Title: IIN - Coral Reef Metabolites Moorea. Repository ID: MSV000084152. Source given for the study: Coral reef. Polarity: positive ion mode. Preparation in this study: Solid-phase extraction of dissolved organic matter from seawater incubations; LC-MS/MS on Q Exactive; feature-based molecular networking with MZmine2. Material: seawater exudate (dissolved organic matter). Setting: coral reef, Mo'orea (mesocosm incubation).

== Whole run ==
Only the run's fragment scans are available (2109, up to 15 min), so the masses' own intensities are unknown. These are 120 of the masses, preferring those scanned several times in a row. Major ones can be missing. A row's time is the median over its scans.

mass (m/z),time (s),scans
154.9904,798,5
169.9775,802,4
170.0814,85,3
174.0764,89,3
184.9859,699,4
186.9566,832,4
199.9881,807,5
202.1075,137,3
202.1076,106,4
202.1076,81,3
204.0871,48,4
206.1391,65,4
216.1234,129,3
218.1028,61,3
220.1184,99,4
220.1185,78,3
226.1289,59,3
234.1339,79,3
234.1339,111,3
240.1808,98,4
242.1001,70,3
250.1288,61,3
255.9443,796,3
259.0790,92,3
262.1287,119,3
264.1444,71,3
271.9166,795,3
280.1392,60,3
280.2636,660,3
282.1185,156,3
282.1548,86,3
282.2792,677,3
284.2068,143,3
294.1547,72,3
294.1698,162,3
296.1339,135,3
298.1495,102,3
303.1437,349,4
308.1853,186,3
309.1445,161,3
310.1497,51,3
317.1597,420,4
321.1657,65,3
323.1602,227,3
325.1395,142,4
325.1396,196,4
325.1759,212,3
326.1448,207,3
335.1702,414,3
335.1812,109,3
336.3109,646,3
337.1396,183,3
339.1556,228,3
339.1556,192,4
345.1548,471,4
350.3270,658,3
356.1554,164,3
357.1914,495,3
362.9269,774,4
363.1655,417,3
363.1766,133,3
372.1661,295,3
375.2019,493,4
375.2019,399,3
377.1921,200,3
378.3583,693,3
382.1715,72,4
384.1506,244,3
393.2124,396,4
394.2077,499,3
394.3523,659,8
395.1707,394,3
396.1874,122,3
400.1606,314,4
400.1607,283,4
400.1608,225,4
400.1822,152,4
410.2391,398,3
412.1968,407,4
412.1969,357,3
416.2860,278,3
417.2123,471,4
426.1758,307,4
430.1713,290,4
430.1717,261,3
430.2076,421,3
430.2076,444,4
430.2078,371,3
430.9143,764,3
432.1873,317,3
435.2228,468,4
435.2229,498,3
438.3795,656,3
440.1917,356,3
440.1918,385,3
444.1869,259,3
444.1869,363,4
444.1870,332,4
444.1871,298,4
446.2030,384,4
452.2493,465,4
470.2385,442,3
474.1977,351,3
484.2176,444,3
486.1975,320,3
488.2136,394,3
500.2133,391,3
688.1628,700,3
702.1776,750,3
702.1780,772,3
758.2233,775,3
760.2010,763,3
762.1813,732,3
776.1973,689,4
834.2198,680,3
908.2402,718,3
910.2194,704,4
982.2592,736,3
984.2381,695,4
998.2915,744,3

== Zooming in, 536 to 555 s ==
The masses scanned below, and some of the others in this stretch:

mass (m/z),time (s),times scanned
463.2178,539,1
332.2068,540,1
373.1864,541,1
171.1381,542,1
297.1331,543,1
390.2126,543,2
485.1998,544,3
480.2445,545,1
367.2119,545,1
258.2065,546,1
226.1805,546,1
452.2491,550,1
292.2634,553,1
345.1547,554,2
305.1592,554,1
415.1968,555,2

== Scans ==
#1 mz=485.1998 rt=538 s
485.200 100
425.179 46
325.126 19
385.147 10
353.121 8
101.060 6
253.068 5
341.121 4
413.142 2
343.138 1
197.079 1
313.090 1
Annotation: Ion C21H34NaO11+, likely [M+Na]+ of C21H34O11; structure open. Estimated probability 0.97.
Peak formulas, by exact mass: 101.060 C5H9O2+ | 253.068 C10H14NaO6+ | 325.126 C14H22NaO7+ | 341.121 C14H22NaO8+ | 353.121 C15H22NaO8+ | 385.147 C16H26NaO9+ | 413.142 C17H26NaO10+ | 425.179 C19H30NaO9+ | 485.200 C21H34NaO11+ precursor

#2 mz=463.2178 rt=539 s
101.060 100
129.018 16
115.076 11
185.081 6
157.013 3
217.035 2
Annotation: Elutes with scan 1, and together they fit one molecule, C21H34O11, as [M+Na]+ there and [M+H]+ here. So this ion is probably C21H35O11+.
Peak formulas, by exact mass: 101.060 C5H9O2+ | 115.076 C6H11O2+ | 129.018 C5H5O4+ | 185.081 C9H13O4+

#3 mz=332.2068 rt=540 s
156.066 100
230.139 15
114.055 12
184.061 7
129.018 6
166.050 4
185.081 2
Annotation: Ion C16H30NO6+, likely [M+H]+ of C16H29NO6; structure open. Estimated probability 0.98.
Peak formulas, by exact mass: 114.055 C5H8NO2+ | 129.018 C5H5O4+ | 156.066 C7H10NO3+ | 166.050 C8H8NO3+ | 230.139 C11H20NO4+

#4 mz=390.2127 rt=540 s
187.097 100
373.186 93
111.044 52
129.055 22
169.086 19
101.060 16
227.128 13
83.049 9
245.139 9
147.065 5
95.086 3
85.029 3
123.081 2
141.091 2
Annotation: The ion is C18H32NO8+. Estimated probability 1.00.
Peak formulas, by exact mass: 83.049 C5H7O+ | 101.060 C5H9O2+ | 111.044 C6H7O2+ | 129.055 C6H9O3+ | 147.065 C6H11O4+ | 169.086 C9H13O3+ | 187.097 C9H15O4+ | 227.128 C12H19O4+ | 245.139 C12H21O5+ | 373.186 C18H29O8+

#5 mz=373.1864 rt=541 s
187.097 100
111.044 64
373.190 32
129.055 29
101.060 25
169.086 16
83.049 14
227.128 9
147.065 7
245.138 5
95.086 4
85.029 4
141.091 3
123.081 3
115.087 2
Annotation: The ion is C18H29O8+. Estimated probability 0.96.
Peak formulas, by exact mass: 83.049 C5H7O+ | 95.086 C7H11+ | 101.060 C5H9O2+ | 111.044 C6H7O2+ | 129.055 C6H9O3+ | 147.065 C6H11O4+ | 169.086 C9H13O3+ | 187.097 C9H15O4+ | 227.128 C12H19O4+ | 245.138 C12H21O5+ | 373.190 C18H29O8+ precursor

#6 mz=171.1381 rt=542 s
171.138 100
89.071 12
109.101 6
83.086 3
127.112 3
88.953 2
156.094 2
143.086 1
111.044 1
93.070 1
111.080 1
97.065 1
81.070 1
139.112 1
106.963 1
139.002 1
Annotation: Ion C10H19O2+, likely [M+H]+ of C10H18O2; structure open.

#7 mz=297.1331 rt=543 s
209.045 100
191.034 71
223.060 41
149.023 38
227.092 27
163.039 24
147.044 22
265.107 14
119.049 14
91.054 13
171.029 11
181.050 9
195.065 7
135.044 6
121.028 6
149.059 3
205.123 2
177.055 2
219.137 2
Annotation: Best ion formula, uncertain: C15H21O6+. Estimated probability 0.56.
Peak formulas, by exact mass: 91.054 C7H7+ | 119.049 C8H7O+ | 121.028 C7H5O2+ | 135.044 C8H7O2+ | 147.044 C9H7O2+ | 149.023 C8H5O3+ | 163.039 C9H7O3+ | 171.029 C7H7O5+ | 181.050 C9H9O4+ | 195.065 C10H11O4+ | 209.045 C10H9O5+ | 223.060 C11H11O5+ | 227.092 C11H15O5+ | 265.107 C14H17O5+

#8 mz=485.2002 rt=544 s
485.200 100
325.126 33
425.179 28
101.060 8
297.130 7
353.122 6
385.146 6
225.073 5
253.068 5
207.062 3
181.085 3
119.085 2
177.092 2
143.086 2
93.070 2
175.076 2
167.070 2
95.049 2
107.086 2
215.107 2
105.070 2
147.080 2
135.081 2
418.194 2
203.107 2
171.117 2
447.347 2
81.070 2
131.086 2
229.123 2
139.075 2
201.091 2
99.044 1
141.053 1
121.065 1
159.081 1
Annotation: Ion C21H34NaO11+, likely [M+Na]+ of C21H34O11; structure open. Estimated probability 0.95.
Peak formulas, by exact mass: 81.070 C6H9+ | 93.070 C7H9+ | 95.049 C6H7O+ | 101.060 C5H9O2+ | 105.070 C8H9+ | 107.086 C8H11+ | 119.085 C9H11+ | 131.086 C10H11+ | 135.081 C9H11O+ | 139.075 C8H11O2+ | 143.086 C11H11+ | 147.080 C10H11O+ | 167.070 C9H11O3+ | 171.117 C13H15+ | 175.076 C11H11O2+ | 177.092 C11H13O2+ | 201.091 C13H13O2+ | 203.107 C13H15O2+ | 207.062 C9H12NaO4+ | 215.107 C14H15O2+ | 225.073 C9H14NaO5+ | 229.123 C15H17O2+ | 253.068 C10H14NaO6+ | 297.130 C13H22NaO6+ | 325.126 C14H22NaO7+ | 353.122 C15H22NaO8+ | 385.146 C16H26NaO9+ | 425.179 C19H30NaO9+ | 485.200 C21H34NaO11+ precursor

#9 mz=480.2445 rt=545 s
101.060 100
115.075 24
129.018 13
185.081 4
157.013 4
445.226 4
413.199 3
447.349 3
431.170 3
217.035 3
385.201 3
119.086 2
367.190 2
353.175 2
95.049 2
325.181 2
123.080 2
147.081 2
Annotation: Appears at about the same time as scan 1, and the two masses fit one molecule, C21H34O11, as [M+Na]+ there and [M+NH4]+ here. So this ion is probably C21H38NO11+.
Peak formulas, by exact mass: 101.060 C5H9O2+ | 115.075 C6H11O2+ | 129.018 C5H5O4+ | 157.013 C6H5O5+ | 185.081 C9H13O4+

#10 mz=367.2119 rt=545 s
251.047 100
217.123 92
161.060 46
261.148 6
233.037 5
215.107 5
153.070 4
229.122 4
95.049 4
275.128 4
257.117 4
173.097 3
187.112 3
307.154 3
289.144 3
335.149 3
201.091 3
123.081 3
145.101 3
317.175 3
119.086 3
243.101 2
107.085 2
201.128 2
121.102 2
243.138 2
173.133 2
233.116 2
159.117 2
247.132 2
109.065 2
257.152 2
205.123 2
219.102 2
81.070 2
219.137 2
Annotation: Ion C20H31O6+, likely [M+H]+ of C20H30O6; structure open. Estimated probability 0.72.
Peak formulas, by exact mass: 95.049 C6H7O+ | 153.070 C12H9+ | 161.060 C10H9O2+ | 217.123 C14H17O2+ | 261.148 C16H21O3+

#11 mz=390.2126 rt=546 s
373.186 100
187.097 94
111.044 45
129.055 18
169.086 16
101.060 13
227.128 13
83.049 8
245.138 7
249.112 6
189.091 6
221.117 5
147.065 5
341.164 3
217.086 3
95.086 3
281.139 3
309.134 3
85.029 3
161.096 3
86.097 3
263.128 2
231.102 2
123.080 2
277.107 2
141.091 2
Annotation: The ion is C18H32NO8+. Estimated probability 1.00. Likely class: Carboxylic acids and derivatives.
Peak formulas, by exact mass: 83.049 C5H7O+ | 101.060 C5H9O2+ | 111.044 C6H7O2+ | 129.055 C6H9O3+ | 147.065 C6H11O4+ | 169.086 C9H13O3+ | 187.097 C9H15O4+ | 189.091 C12H13O2+ | 227.128 C12H19O4+ | 245.138 C12H21O5+ | 373.186 C18H29O8+

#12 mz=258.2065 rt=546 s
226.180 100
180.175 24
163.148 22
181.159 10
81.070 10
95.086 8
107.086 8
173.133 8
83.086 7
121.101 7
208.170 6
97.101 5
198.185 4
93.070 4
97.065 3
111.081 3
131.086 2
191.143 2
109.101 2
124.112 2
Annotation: The ion is C14H28NO3+. Estimated probability 1.00. Likely class: Fatty Acyls.
Peak formulas, by exact mass: 81.070 C6H9+ | 83.086 C6H11+ | 95.086 C7H11+ | 97.101 C7H13+ | 107.086 C8H11+ | 121.101 C9H13+ | 163.148 C12H19+ | 173.133 C13H17+ | 180.175 C12H22N+ | 181.159 C12H21O+ | 198.185 C12H24NO+ | 208.170 C13H22NO+ | 226.180 C13H24NO2+

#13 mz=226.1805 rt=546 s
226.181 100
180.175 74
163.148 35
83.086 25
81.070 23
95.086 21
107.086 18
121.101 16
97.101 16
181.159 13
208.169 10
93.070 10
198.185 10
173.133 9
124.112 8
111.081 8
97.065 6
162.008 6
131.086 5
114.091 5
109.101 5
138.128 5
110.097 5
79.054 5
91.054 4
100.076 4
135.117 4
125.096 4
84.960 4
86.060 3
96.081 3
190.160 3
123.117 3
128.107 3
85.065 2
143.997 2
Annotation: Level 3: related to the [M+H-H2O]+ ion of Brassylic acid, O=C(O)CCCCCCCCCCCC(=O)O, with +HN -O (-0.9840 Da). (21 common, 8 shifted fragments) Ion formula C13H24NO2+. Probably O replaced by NH (such as acid to amide); the site is not known. Treat the relationship as a lead only.
Peak formulas, by exact mass: 79.054 C6H7+ | 81.070 C6H9+ | 83.086 C6H11+ | 85.065 C5H9O+ | 91.054 C7H7+ | 93.070 C7H9+ | 95.086 C7H11+ | 96.081 C6H10N+ | 97.065 C6H9O+ | 97.101 C7H13+ | 100.076 C5H10NO+ | 107.086 C8H11+ | 109.101 C8H13+ | 110.097 C7H12N+ | 111.081 C7H11O+ | 114.091 C6H12NO+ | 121.101 C9H13+ | 123.117 C9H15+ | 124.112 C8H14N+ | 125.096 C8H13O+ | 128.107 C7H14NO+ | 131.086 C10H11+ | 135.117 C10H15+ | 138.128 C9H16N+ | 163.148 C12H19+ | 173.133 C13H17+ | 180.175 C12H22N+ | 181.159 C12H21O+ | 190.160 C13H20N+ | 208.169 C13H22NO+ | 226.181 C13H24NO2+ precursor

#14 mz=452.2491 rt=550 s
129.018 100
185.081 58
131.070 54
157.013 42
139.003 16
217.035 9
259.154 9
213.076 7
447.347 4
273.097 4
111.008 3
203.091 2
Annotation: Ion C20H38NO10+, likely [M+NH4]+ of C20H34O10; structure open. Estimated probability 0.98. Likely class: Carboxylic acids and derivatives.
Peak formulas, by exact mass: 129.018 C5H5O4+ | 131.070 C6H11O3+ | 157.013 C6H5O5+ | 185.081 C9H13O4+ | 213.076 C10H13O5+ | 217.035 C8H9O7+ | 259.154 C13H23O5+

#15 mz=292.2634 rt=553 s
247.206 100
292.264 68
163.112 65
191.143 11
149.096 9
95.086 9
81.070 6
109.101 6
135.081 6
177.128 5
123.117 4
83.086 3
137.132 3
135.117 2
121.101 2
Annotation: The ion is C19H34NO+. Estimated probability 1.00. Likely class: Benzene and substituted derivatives.
Peak formulas, by exact mass: 81.070 C6H9+ | 95.086 C7H11+ | 109.101 C8H13+ | 135.081 C9H11O+ | 149.096 C10H13O+ | 163.112 C11H15O+ | 177.128 C12H17O+ | 191.143 C13H19O+ | 247.206 C17H27O+ | 292.264 C19H34NO+ precursor

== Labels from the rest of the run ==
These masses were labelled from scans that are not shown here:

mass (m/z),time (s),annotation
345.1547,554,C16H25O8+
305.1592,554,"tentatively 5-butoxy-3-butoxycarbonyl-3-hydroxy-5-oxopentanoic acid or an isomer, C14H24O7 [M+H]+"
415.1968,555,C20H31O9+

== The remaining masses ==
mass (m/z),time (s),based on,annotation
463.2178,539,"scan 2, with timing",probably [M+H]+ of the molecule that gives 485.1998 (C21H34O11)
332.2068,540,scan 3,probably C16H29NO6 [M+H]+
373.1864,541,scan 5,C18H29O8+
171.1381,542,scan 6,probably C10H18O2 [M+H]+
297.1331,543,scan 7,tentatively C15H21O6+
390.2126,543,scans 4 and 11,C18H32NO8+
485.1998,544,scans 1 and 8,probably C21H34O11 [M+Na]+
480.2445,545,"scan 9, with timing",probably [M+NH4]+ of the molecule that gives 485.1998 (C21H34O11)
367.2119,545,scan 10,probably C20H30O6 [M+H]+
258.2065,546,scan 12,C14H28NO3+
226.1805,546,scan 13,C13H24NO2+
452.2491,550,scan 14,probably C20H34O10 [M+NH4]+
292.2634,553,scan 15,C19H34NO+

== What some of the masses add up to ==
- At 544 s, 3 masses probably come from one molecule, C21H34O11: 485.1998 [M+Na]+, 463.2178 [M+H]+ and 480.2445 [M+NH4]+.